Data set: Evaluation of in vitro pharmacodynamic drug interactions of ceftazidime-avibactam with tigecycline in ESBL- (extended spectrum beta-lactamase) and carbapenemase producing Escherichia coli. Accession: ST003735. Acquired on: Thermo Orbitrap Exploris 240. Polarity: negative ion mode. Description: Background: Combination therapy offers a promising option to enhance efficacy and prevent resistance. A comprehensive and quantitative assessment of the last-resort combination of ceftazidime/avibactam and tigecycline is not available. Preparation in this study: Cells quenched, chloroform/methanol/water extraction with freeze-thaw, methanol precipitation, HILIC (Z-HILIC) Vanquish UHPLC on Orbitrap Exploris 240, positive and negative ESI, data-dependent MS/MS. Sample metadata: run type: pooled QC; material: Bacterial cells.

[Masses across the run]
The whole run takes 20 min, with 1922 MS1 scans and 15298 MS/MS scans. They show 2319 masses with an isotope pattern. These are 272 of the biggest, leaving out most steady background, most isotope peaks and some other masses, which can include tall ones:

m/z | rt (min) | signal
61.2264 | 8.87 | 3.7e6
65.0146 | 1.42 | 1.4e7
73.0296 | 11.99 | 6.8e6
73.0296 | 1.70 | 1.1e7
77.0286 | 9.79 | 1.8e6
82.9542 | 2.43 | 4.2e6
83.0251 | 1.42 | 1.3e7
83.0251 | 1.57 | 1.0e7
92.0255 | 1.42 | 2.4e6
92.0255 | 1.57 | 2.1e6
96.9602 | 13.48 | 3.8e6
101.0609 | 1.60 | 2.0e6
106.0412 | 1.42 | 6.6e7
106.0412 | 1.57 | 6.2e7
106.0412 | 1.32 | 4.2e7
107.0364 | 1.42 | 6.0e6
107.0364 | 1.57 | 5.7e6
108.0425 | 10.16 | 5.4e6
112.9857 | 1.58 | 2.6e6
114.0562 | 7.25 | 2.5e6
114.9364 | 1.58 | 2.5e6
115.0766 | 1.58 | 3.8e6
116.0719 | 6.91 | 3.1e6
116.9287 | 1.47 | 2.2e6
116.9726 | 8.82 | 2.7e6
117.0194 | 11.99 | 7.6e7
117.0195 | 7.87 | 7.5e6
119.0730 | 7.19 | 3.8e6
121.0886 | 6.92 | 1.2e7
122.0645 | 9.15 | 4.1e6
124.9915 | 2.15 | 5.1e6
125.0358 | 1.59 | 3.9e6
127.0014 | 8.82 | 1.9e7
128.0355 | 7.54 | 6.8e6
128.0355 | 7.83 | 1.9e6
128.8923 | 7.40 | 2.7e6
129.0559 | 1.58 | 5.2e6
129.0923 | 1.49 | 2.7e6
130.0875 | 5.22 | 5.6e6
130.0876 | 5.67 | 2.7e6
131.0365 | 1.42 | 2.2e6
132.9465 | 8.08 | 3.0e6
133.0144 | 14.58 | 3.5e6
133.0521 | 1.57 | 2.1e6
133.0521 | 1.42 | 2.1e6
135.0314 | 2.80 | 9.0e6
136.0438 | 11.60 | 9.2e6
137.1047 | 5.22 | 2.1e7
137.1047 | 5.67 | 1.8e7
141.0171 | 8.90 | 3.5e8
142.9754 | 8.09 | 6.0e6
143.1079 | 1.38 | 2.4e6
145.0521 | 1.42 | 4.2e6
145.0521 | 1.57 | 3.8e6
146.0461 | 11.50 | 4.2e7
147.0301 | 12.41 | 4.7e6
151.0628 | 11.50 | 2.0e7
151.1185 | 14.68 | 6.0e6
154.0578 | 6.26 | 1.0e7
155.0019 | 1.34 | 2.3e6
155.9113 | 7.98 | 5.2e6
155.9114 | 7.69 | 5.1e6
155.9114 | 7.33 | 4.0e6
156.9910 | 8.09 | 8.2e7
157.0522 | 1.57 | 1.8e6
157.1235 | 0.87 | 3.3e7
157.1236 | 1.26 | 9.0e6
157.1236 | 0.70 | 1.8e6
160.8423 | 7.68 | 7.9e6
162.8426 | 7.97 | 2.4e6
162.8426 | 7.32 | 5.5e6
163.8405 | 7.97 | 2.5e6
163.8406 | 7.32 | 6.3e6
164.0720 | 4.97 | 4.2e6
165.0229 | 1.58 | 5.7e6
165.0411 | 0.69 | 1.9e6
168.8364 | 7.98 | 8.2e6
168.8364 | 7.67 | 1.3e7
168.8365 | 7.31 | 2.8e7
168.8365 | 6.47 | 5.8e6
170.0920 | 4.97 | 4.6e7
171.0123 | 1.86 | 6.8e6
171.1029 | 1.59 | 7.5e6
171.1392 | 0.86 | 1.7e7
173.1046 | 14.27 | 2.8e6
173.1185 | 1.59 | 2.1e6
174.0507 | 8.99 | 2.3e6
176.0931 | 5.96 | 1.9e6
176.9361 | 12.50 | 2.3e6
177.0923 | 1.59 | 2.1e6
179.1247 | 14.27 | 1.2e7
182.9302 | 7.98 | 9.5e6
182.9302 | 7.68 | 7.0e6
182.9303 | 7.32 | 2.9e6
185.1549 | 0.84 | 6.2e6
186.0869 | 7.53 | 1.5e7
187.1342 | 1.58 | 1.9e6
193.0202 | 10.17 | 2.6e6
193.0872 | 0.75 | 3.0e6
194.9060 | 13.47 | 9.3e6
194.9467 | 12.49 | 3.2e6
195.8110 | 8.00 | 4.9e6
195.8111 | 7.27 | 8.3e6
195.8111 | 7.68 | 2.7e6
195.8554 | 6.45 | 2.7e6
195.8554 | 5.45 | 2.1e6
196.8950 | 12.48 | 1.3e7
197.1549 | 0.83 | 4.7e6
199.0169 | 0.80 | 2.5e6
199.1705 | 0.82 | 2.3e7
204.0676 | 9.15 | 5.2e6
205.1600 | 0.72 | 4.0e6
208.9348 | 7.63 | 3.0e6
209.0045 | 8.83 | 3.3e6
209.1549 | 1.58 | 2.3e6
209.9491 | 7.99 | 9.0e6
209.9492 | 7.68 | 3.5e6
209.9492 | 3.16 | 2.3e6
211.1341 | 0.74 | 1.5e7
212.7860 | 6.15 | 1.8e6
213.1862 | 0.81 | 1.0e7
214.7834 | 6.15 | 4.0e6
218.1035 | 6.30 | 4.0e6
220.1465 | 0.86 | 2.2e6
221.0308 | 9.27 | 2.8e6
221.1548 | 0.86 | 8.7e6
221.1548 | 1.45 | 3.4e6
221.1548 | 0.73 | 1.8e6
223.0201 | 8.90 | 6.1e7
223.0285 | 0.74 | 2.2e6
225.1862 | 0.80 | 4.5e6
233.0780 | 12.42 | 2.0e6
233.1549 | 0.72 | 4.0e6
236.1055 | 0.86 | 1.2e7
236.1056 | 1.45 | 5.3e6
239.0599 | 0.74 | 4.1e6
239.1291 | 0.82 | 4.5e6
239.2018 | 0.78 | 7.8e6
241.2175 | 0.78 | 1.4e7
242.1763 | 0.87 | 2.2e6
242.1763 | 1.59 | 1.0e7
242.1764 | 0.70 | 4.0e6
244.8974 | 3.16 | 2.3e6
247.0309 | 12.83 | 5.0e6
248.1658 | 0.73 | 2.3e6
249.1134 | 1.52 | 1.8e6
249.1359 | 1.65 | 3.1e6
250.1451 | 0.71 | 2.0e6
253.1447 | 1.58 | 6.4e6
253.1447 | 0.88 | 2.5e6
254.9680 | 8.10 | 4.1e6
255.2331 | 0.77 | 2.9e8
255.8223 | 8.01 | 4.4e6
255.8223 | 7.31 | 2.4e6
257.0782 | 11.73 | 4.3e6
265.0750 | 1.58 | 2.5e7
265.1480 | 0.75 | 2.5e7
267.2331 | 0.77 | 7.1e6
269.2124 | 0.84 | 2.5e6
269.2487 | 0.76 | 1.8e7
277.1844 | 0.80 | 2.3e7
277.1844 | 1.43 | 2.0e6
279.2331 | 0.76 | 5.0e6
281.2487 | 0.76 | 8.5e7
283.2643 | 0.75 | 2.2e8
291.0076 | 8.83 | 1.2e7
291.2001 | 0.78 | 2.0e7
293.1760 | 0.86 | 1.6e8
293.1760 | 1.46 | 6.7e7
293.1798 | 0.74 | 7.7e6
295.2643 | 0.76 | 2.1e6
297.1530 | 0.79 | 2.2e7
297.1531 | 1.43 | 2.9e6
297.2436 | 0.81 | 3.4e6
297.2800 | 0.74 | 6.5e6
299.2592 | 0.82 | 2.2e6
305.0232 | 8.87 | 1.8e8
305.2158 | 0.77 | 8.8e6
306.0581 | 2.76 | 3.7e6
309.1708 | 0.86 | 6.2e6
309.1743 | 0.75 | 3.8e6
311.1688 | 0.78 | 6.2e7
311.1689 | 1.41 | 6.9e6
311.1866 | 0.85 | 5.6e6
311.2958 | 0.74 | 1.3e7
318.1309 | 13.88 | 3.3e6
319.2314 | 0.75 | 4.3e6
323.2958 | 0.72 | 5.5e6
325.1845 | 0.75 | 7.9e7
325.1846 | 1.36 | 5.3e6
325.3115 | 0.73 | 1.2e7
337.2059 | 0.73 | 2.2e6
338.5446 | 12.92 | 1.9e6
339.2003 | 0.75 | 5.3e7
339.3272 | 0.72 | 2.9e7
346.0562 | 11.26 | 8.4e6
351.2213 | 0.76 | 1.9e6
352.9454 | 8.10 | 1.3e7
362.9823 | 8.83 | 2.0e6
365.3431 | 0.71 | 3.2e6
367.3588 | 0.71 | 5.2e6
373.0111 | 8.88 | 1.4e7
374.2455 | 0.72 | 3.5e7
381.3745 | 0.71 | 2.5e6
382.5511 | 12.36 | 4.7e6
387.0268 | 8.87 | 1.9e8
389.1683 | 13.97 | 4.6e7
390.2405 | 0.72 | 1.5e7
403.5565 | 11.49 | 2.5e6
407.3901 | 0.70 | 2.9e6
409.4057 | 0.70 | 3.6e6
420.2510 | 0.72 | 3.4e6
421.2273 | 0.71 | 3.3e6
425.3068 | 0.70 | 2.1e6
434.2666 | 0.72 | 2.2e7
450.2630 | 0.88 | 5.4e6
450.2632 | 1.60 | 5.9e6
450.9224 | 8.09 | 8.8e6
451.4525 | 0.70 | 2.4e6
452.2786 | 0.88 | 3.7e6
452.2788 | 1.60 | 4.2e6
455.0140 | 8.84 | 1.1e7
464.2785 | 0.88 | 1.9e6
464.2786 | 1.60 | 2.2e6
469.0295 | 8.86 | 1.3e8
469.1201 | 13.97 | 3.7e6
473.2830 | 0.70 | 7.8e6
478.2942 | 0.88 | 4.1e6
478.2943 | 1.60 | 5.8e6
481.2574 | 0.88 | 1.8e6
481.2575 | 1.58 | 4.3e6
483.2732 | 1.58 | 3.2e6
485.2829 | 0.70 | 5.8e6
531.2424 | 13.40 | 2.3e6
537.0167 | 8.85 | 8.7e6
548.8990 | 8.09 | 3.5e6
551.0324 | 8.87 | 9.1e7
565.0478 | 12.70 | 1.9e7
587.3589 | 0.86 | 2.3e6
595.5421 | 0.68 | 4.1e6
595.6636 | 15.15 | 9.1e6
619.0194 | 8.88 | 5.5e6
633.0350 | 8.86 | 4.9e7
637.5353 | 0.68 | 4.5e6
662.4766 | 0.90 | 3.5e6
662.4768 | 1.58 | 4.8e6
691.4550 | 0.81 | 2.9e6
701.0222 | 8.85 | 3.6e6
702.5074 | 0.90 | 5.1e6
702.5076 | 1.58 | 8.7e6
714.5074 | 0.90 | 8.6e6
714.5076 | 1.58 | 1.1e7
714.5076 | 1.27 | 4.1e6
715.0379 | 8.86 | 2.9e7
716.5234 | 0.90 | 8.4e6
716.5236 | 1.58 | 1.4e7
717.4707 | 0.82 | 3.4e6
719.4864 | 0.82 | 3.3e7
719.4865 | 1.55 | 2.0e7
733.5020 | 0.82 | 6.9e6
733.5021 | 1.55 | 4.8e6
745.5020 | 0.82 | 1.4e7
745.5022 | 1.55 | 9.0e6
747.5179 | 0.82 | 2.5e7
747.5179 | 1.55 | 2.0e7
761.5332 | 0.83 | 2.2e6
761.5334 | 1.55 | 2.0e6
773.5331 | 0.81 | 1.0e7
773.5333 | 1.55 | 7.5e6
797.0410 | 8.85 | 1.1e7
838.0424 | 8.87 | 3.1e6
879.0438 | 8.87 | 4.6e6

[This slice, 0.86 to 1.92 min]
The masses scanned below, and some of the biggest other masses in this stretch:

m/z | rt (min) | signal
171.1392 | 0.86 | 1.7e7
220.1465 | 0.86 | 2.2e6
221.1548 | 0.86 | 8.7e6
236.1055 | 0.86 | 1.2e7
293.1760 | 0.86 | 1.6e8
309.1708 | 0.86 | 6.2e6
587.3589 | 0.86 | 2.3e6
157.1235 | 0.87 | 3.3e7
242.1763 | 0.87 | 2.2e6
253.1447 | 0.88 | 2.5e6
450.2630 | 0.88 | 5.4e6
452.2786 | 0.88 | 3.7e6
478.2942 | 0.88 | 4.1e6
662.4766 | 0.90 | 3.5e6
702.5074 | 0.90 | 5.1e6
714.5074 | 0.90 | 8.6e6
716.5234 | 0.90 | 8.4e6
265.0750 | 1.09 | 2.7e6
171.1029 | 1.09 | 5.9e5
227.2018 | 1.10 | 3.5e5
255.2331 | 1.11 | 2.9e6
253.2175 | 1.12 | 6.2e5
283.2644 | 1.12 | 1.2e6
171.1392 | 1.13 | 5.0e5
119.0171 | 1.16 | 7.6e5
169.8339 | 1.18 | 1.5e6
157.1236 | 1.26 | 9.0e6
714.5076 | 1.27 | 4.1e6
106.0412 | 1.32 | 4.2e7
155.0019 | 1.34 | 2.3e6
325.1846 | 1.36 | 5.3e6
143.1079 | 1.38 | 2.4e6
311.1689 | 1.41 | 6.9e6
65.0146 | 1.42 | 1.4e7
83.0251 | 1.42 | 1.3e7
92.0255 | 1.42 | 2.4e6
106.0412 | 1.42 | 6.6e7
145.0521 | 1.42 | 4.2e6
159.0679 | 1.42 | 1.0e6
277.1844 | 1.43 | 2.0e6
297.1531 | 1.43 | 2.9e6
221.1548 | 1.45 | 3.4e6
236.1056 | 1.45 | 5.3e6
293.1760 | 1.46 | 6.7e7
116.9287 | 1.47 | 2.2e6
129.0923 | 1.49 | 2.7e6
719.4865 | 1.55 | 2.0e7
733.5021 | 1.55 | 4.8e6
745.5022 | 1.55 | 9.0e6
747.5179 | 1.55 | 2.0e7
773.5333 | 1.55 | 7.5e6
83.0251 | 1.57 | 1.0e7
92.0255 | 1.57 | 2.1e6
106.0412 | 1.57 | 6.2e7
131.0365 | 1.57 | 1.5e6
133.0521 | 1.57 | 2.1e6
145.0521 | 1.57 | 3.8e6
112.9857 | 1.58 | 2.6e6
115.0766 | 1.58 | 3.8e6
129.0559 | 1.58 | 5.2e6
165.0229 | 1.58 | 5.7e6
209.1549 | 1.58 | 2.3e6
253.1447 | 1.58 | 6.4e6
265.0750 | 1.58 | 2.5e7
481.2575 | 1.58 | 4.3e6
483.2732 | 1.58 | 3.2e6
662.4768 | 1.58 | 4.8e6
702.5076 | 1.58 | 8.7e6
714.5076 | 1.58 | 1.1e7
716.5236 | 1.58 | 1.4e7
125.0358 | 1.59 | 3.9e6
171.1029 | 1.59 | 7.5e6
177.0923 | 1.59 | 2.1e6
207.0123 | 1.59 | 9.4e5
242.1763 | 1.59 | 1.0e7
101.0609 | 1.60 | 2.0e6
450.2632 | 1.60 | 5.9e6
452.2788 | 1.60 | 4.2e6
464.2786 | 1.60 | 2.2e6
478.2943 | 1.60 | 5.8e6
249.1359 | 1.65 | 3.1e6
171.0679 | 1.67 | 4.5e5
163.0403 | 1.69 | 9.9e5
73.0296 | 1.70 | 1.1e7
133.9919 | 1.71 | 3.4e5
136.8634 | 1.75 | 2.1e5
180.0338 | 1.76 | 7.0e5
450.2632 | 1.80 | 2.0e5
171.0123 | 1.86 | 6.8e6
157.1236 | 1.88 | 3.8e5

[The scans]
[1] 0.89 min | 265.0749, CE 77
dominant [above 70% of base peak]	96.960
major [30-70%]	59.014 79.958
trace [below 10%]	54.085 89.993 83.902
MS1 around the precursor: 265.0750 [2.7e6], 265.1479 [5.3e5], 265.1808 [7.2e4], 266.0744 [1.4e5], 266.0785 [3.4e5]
Ion formula probably C10H17O6S-. Confidence 0.72.
Peaks: 59.014 = C2H3O2-; 96.960 = HO4S-

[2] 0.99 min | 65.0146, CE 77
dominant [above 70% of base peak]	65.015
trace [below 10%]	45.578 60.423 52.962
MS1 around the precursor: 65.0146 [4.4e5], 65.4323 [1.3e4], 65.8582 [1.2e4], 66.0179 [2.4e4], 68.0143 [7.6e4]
The ion is C3HN2-. A better scan would help confirm this.

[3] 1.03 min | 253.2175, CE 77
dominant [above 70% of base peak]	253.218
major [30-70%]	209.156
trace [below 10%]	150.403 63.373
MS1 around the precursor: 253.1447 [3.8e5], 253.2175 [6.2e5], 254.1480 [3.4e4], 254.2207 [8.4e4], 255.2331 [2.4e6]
C16H29O2-; most likely C16H30O2 as [M-H]-. No structure assigned. A better scan would help confirm this. Confidence 0.73.
Peaks: 209.156 = C13H21O2- loss of C3H8; 253.218 = precursor

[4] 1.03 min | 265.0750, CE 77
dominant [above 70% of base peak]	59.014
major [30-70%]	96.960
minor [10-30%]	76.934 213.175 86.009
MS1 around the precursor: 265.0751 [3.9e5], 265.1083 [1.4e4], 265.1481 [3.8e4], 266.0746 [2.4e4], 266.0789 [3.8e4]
Ion formula probably C10H17O6S-. Confidence 0.79.
Peaks: 59.014 = C2H3O2-; 96.960 = HO4S-

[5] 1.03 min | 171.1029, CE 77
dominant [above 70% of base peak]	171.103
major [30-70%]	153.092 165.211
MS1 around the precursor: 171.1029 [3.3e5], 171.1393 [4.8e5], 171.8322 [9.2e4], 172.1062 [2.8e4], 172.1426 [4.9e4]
The ion is C9H15O3-. A better scan would help confirm this. Confidence 0.98. The spectrum may be mixed.
Peaks: 153.092 = C9H13O2- loss of H2O; 171.103 = precursor

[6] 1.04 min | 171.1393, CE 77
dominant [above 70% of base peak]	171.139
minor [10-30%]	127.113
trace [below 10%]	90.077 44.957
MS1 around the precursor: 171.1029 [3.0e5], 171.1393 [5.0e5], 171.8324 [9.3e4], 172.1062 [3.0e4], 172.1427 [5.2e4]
C10H19O2-; most likely C10H20O2 as [M-H]-. No structure assigned.

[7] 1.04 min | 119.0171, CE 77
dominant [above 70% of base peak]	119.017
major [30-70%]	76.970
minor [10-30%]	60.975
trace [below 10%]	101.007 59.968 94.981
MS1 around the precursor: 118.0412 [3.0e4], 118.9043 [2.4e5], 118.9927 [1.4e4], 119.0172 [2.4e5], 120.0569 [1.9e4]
Ion formula probably C4H7O2S-. Confidence 0.51. Class: Sulfonyls. The spectrum may be mixed.
Peaks: 60.975 = CHOS- loss of C3H6O; 76.970 = CHO2S- loss of C3H6; 101.007 = C4H5OS- loss of H2O; 119.017 = precursor

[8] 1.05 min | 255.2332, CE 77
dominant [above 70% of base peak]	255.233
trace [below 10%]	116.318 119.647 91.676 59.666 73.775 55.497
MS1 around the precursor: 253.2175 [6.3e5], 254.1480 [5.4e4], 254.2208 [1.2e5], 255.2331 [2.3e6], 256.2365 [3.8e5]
The ion is C16H31O2-. A better scan would help confirm this.

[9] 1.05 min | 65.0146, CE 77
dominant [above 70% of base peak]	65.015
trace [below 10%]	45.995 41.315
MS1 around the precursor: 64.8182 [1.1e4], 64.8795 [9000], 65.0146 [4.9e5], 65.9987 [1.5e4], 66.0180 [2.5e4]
The ion is C3HN2-. A better scan would help confirm this.

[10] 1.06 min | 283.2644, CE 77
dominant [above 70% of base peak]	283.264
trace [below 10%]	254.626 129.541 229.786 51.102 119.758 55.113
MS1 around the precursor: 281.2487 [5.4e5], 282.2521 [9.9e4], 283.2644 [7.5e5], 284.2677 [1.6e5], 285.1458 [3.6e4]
The ion is C18H35O2-. A better scan would help confirm this.

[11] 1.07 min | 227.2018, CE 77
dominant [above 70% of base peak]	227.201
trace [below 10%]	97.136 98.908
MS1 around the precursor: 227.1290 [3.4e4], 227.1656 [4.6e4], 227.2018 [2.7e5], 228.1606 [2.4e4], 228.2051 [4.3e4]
The ion is C14H27O2-. A better scan would help confirm this.

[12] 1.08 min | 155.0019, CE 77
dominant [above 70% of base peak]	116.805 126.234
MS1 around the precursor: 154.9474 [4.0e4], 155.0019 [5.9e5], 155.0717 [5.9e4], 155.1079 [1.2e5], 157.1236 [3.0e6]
Ion formula probably C3H7O5S-. A better scan would help confirm this.

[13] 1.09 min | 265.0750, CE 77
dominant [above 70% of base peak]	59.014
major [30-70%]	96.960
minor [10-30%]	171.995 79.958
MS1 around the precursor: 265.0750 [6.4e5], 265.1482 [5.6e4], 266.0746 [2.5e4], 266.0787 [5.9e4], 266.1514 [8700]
The ion is C10H17O6S-. A better scan would help confirm this. Confidence 0.96.
Peaks: 59.014 = C2H3O2-; 96.960 = HO4S-

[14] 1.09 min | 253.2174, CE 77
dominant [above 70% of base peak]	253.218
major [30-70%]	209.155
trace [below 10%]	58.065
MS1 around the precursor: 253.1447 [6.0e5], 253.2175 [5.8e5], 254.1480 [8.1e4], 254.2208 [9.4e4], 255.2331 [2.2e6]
C16H29O2-; most likely C16H30O2 as [M-H]-. No structure assigned. A better scan would help confirm this. Confidence 0.73. The spectrum may be mixed.
Peaks: 209.155 = C13H21O2- loss of C3H8; 253.218 = precursor

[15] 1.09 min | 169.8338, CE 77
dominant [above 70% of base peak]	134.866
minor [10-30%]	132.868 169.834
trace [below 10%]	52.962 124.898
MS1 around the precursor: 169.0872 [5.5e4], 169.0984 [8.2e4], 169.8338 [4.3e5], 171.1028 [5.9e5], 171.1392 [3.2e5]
Reads as inorganic or metal-containing ion. A better scan would help confirm this. Confidence 0.78.

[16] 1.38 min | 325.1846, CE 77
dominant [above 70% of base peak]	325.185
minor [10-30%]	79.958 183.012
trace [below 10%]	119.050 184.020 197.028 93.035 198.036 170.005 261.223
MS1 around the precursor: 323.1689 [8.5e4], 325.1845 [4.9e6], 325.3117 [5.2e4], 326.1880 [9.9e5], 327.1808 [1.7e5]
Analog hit: C11-LAS | CCCCCCC(CCCC)c1ccc(S(=O)(=O)O)cc1 | [M-H]- | delta +14.0157 | +CH2. So [M-H]- of C18H30O3S. Probably one more CH2 (methylated form or homolog); the site is not known.
Peaks: 93.035 = C6H5O-; 119.050 = C8H7O-; 183.012 = C8H7O3S-; 184.020 = C8H8O3S-•; 197.028 = C9H9O3S-; 325.185 = precursor

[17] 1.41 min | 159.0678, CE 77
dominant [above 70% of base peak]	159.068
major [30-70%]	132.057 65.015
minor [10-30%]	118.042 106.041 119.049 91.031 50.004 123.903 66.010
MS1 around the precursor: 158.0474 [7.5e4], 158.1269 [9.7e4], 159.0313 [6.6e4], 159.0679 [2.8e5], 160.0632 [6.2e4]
C8H7N4-; most likely C8H8N4 as [M-H]-. No structure assigned. Confidence 0.96.
Candidates for C8H8N4 [M-H]-, with the chance of each: 2-[2-(cyanomethyl)-5-methyl-1H-imidazol-4-yl]acetonitrile, Cc1[nH]c(CC#N)nc1CC#N (10%); 5-(2-cyanoethyl)-2-methyl-1H-imidazole-4-carbonitrile, Cc1nc(C#N)c(CCC#N)[nH]1 (8%); Cc1[nH]c(CCC#N)nc1C#N (in silico) (3%); none of these (79%)
Peaks: 50.004 = C3N-; 65.015 = C3HN2- loss of C5H6N2; 91.031 = C5H3N2- loss of C3H4N2; 106.041 = C5H4N3- loss of C3H3N; 118.042 = C6H4N3- loss of C2H3N; 119.049 = C6H5N3-•; 132.057 = C7H6N3- loss of HCN; 159.068 = precursor

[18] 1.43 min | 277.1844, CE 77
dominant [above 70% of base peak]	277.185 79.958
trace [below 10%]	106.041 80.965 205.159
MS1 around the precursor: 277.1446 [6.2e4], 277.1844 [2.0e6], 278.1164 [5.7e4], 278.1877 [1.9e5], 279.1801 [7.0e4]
C14H29O3S-; most likely C14H30O3S as [M-H]-. No structure assigned. Confidence 0.98. Class: Organic sulfonic acids and derivatives.
Candidates for C14H30O3S [M-H]-, with the chance of each: tetradecane-1-sulfonic acid, CCCCCCCCCCCCCCS(=O)(=O)O (46%); tetradecane-6-sulfonic acid, CCCCCCCCC(CCCCC)S(=O)(=O)O (3%); tetradecane-5-sulfonic acid, CCCCCCCCCC(CCCC)S(=O)(=O)O (3%); none of these (48%)

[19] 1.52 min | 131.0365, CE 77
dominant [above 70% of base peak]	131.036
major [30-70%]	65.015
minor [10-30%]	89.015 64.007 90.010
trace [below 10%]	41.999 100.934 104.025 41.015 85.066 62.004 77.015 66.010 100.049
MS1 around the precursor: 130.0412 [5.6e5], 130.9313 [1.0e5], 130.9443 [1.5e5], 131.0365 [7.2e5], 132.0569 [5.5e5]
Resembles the [M-H]- spectrum of Purine (c1ncc2[nH]cnc2n1, m/z 119.0363); the precursor differs by +C. Formula C6H4N4, [M-H]-. The scaffold is a hypothesis.
Peaks: 62.004 = C4N- loss of C2H3N3; 64.007 = C3N2-•; 65.015 = C3HN2- loss of C3H2N2; 77.015 = C4HN2- loss of C2H2N2; 90.010 = C4N3- loss of C2H3N; 131.036 = precursor

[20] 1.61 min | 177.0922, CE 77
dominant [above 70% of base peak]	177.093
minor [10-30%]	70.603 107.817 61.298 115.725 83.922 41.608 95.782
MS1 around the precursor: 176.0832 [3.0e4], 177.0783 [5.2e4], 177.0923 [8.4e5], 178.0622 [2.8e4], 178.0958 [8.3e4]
The ion is C11H13O2-. A better scan would help confirm this. Much of the strong signal is not assigned to this ion.

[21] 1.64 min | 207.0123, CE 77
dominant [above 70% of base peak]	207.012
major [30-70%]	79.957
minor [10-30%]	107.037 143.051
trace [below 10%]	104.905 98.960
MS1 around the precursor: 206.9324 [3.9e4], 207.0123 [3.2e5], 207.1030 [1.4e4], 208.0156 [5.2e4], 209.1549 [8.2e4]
C10H7O3S-; most likely C10H8O3S as [M-H]-. No structure assigned. Confidence 0.96.
Candidates for C10H8O3S [M-H]-, with the chance of each: 1-naphthalenesulfonate, O=S(=O)(O)c1cccc2ccccc12 (22%); 2-Naphthalenesulfonic acid, O=S(=O)(O)c1ccc2ccccc2c1 (14%); none of these (64%)
Peaks: 143.051 = C10H7O- loss of O2S; 207.012 = precursor

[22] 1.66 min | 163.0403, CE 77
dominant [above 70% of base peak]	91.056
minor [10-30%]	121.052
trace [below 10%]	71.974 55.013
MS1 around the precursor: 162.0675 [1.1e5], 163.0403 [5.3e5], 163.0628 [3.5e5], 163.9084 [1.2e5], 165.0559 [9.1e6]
C9H7O3-; most likely C9H8O3 as [M-H]-. No structure assigned. Confidence 0.95.
Candidates for C9H8O3 [M-H]-, with the chance of each: Phenylpyruvic acid, O=C(O)C(=O)Cc1ccccc1 (36%); 4-oxatricyclo[5.2.1.02,6]dec-1-ene-3,5-dione, O=C1OC(=O)C2C1=C1CCC2C1 (6%); none of these (58%)
Peaks: 91.056 = C7H7- loss of C2O3

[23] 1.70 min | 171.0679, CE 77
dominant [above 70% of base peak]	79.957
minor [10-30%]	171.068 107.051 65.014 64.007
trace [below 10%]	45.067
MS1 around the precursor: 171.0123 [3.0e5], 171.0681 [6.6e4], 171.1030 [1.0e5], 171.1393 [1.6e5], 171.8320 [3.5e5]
The ion is C9H7N4-. A better scan would help confirm this. The spectrum may be mixed.

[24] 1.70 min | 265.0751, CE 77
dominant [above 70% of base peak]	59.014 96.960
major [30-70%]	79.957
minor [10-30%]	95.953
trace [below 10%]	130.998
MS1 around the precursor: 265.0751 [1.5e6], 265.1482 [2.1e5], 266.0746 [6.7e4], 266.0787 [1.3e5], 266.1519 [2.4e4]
Ion formula probably C10H17O6S-. A better scan would help confirm this. Confidence 0.89.
Peaks: 59.014 = C2H3O2-; 96.960 = HO4S-

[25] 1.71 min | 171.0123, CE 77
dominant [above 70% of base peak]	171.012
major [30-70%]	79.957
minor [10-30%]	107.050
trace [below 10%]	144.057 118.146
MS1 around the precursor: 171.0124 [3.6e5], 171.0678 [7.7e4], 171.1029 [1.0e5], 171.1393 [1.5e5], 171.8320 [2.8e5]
Likely p-Toluenesulfonic acid, Cc1ccc(S(=O)(=O)O)cc1 (C7H8O3S, [M-H]-). Confidence 0.73. Class: Benzene and substituted derivatives.
Candidates for C7H8O3S [M-H]-, with the chance of each: p-Toluenesulfonic acid, Cc1ccc(S(=O)(=O)O)cc1 (73%); 2-Methylbenzenesulfonic acid, Cc1ccccc1S(=O)(=O)O (14%); cyclohexa-2,5-dien-1-ylidenemethanesulfonic acid, O=S(=O)(O)C=C1C=CCC=C1 (4%); 3-methylbenzenesulfonic acid, Cc1cccc(S(=O)(=O)O)c1 (4%); none of these (5%)
Peaks: 107.050 = C7H7O- loss of O2S; 171.012 = precursor

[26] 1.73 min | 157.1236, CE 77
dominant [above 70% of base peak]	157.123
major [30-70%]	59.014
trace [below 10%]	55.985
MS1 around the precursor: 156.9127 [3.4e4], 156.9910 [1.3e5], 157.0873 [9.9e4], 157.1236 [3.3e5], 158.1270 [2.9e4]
C9H17O2-; most likely C9H18O2 as [M-H]-. No structure assigned. A better scan would help confirm this. Confidence 0.73.
Candidates for C9H18O2 [M-H]-, with the chance of each: Heptyl acetate, CCCCCCCOC(C)=O (26%); none of these (74%)
Peaks: 59.014 = C2H3O2- loss of C7H14; 157.123 = precursor

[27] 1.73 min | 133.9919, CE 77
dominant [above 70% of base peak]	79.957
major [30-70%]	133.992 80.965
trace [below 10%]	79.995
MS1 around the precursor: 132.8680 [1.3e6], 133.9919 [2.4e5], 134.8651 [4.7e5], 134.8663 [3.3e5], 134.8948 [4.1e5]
C3H4NO3S-; most likely C3H5NO3S as [M-H]-. No structure assigned. Confidence 0.90.
Candidates for C3H5NO3S [M-H]-, with the chance of each: 2-cyanoethanesulfonic acid, N#CCCS(=O)(=O)O (14%); 2,3-dihydroazete-4-sulfonic acid, O=S(=O)(O)C1=NCC1 (6%); cyclopropylidenesulfamic acid, O=S(=O)(O)N=C1CC1 (5%); none of these (75%)
Peaks: 80.965 = HO3S- loss of C3H3N; 133.992 = precursor

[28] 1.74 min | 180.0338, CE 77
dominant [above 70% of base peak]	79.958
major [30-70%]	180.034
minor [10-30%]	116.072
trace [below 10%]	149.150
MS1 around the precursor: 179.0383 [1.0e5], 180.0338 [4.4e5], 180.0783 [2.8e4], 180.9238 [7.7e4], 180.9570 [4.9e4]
C5H10NO4S-; most likely C5H11NO4S as [M-H]-. No structure assigned. Confidence 0.90.
Candidates for C5H11NO4S [M-H]-, with the chance of each: 2-(propanoylamino)ethanesulfonic acid, CCC(=O)NCCS(=O)(=O)O (26%); Acamprosate, CC(=O)NCCCS(=O)(=O)O (10%); diethylamino(oxo)methanesulfonic acid, CCN(CC)C(=O)S(=O)(=O)O (3%); none of these (61%)
Peaks: 116.072 = C5H10NO2- loss of O2S; 180.034 = precursor

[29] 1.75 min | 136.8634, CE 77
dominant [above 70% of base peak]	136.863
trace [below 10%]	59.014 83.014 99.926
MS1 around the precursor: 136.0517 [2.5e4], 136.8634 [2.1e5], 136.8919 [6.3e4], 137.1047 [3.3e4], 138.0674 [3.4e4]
Reads as inorganic or metal-containing ion. A better scan would help confirm this. Confidence 0.78.

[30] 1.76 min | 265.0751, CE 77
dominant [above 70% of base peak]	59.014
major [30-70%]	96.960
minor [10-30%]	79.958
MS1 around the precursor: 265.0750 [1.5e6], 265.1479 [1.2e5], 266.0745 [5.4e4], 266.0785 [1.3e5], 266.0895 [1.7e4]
Ion formula probably C10H17O6S-. A better scan would help confirm this. Confidence 0.89.
Peaks: 59.014 = C2H3O2-; 96.960 = HO4S-

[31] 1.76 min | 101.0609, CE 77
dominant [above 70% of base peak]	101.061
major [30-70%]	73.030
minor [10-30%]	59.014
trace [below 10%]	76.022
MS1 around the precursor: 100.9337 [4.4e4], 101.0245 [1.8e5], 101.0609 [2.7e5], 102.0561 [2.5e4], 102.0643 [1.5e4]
C5H9O2-; most likely C5H10O2 as [M-H]-. No structure assigned. Confidence 0.90.
Candidates for C5H10O2 [M-H]-, with the chance of each: 2-methylcyclobutane-1,1-diol, CC1CCC1(O)O (47%); Ethyl propionate, CCOC(=O)CC (11%); Butyl formate, CCCCOC=O (4%); none of these (38%)
Peaks: 59.014 = C2H3O2- loss of C3H6; 73.030 = C3H5O2- loss of C2H4; 101.061 = precursor

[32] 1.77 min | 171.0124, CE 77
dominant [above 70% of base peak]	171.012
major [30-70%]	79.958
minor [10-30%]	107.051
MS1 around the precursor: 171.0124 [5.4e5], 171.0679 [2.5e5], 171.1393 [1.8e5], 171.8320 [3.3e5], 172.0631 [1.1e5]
Likely p-Toluenesulfonic acid, Cc1ccc(S(=O)(=O)O)cc1 (C7H8O3S, [M-H]-). Confidence 0.88. Class: Benzene and substituted derivatives. The spectrum may be mixed.
Candidates for C7H8O3S [M-H]-, with the chance of each: p-Toluenesulfonic acid, Cc1ccc(S(=O)(=O)O)cc1 (88%); 2-Methylbenzenesulfonic acid, Cc1ccccc1S(=O)(=O)O (5%); none of these (7%)
Peaks: 107.051 = C7H7O- loss of O2S; 171.012 = precursor

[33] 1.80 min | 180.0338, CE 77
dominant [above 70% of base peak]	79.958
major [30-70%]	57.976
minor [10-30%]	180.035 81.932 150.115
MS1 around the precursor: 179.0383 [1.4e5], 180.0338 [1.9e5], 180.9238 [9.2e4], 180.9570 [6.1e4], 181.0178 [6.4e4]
[M-H]- of C5H11NO4S; a weak lead is Acamprosate, CC(=O)NCCCS(=O)(=O)O or something close to it. Confidence 0.52.
Candidates for C5H11NO4S [M-H]-, with the chance of each: Acamprosate, CC(=O)NCCCS(=O)(=O)O (48%); 2-(propanoylamino)ethanesulfonic acid, CCC(=O)NCCS(=O)(=O)O (13%); none of these (39%)
Peaks: 57.976 = CNS-; 180.035 = precursor

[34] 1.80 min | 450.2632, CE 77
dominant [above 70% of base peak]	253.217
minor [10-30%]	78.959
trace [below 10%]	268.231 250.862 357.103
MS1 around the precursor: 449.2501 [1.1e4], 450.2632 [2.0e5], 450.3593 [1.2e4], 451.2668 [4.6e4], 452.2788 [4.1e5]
Ion formula probably C21H41NO7P-. Confidence 0.84. Class: Glycerophospholipids. May be an in-source fragment.
Peaks: 78.959 = O3P-; 253.217 = C16H29O2-

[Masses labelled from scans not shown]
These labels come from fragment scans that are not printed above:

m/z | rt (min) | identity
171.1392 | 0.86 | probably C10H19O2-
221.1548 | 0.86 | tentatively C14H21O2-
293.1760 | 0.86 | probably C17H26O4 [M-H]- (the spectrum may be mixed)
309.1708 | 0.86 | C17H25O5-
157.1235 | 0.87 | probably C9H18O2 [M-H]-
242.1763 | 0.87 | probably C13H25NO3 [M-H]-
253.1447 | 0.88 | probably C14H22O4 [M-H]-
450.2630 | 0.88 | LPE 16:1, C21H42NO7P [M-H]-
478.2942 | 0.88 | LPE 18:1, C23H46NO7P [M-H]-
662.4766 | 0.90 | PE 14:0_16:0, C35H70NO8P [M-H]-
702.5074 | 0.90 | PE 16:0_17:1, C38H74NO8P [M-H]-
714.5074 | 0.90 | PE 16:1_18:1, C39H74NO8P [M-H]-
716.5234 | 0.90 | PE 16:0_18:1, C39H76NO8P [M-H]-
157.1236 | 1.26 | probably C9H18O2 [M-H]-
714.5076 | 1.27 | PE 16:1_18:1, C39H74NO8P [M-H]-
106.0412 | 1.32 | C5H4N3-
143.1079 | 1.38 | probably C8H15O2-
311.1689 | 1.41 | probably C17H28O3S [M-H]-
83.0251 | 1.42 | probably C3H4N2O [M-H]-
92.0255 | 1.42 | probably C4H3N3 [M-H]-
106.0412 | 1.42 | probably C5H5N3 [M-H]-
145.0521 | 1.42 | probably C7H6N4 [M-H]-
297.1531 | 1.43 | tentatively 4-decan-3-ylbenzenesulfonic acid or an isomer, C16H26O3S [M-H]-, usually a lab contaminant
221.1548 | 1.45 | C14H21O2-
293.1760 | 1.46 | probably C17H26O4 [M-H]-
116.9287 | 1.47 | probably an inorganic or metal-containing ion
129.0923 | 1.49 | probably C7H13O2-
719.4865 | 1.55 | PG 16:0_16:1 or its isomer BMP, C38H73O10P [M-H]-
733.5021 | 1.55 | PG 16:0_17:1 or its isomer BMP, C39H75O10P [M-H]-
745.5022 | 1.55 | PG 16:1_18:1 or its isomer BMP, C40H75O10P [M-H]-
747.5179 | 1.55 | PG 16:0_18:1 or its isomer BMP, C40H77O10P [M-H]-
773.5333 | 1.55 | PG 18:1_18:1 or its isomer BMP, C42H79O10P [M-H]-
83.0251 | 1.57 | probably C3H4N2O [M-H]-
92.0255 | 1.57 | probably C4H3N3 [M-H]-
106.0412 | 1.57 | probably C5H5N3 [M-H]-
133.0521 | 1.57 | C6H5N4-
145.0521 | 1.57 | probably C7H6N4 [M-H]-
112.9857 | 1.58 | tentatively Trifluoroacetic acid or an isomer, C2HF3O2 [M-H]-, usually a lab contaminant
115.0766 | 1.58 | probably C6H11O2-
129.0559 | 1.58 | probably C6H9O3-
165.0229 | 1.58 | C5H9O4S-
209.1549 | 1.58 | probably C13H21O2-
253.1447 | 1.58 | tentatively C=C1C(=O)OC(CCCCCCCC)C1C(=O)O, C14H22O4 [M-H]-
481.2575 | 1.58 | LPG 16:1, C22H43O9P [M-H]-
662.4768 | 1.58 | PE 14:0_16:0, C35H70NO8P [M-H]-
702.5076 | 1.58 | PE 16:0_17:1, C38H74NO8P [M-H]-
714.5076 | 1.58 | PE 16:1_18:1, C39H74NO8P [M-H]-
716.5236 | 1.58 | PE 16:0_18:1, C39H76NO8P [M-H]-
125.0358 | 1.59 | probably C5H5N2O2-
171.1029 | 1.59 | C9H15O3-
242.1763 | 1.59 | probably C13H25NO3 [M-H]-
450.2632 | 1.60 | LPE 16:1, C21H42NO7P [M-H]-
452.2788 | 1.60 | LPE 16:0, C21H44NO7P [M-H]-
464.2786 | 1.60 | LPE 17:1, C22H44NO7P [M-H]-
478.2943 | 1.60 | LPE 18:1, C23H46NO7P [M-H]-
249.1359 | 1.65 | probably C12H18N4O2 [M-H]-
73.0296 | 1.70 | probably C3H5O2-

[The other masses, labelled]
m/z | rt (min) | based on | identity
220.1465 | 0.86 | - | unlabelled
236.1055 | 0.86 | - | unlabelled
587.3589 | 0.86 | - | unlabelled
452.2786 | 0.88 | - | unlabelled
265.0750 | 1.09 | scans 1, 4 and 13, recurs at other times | tentatively C10H17O6S- (perhaps background, or a peak's tail)
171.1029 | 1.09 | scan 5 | probably C9H15O3- (the spectrum may be mixed)
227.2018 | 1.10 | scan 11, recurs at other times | probably C14H27O2- (perhaps background, or a peak's tail)
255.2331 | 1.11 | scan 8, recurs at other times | probably C16H31O2- (perhaps background, or a peak's tail)
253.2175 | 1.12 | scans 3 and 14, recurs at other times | probably C16H30O2 [M-H]- (perhaps background, or a peak's tail)
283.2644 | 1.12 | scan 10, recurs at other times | probably C18H35O2- (perhaps background, or a peak's tail)
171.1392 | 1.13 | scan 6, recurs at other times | probably C10H20O2 [M-H]- (perhaps background, or a peak's tail)
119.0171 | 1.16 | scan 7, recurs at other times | tentatively C4H7O2S- (the spectrum may be mixed) (perhaps background, or a peak's tail)
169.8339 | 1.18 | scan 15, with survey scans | probably an isotope peak of 167.8369
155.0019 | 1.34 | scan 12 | tentatively C3H7O5S-
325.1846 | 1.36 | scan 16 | probably C18H30O3S [M-H]-
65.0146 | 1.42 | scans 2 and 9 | probably C3HN2-
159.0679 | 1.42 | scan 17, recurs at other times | probably C8H8N4 [M-H]- (perhaps background, or a peak's tail)
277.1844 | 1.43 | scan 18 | probably C14H30O3S [M-H]-
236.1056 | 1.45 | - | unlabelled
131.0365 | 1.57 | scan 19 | probably C6H4N4 [M-H]-
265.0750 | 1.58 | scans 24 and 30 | tentatively C10H17O6S-
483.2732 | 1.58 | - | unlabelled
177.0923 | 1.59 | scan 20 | probably C11H13O2- (the spectrum may be mixed)
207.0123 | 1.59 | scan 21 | probably C10H8O3S [M-H]-
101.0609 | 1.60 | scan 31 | probably C5H10O2 [M-H]-
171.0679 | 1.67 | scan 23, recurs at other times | probably C9H7N4- (the spectrum may be mixed) (perhaps background, or a peak's tail)
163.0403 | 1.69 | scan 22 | probably C9H8O3 [M-H]-
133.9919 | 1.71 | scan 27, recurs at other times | probably C3H5NO3S [M-H]- (perhaps background, or a peak's tail)
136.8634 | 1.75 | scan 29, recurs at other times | probably an inorganic or metal-containing ion (perhaps background, or a peak's tail)
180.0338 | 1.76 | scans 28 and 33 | tentatively Acamprosate or an isomer, C5H11NO4S [M-H]-
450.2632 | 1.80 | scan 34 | tentatively C21H41NO7P-
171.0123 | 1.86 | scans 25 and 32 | likely p-Toluenesulfonic acid, C7H8O3S [M-H]-, usually a lab contaminant
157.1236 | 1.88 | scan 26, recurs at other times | probably C9H18O2 [M-H]- (perhaps background, or a peak's tail)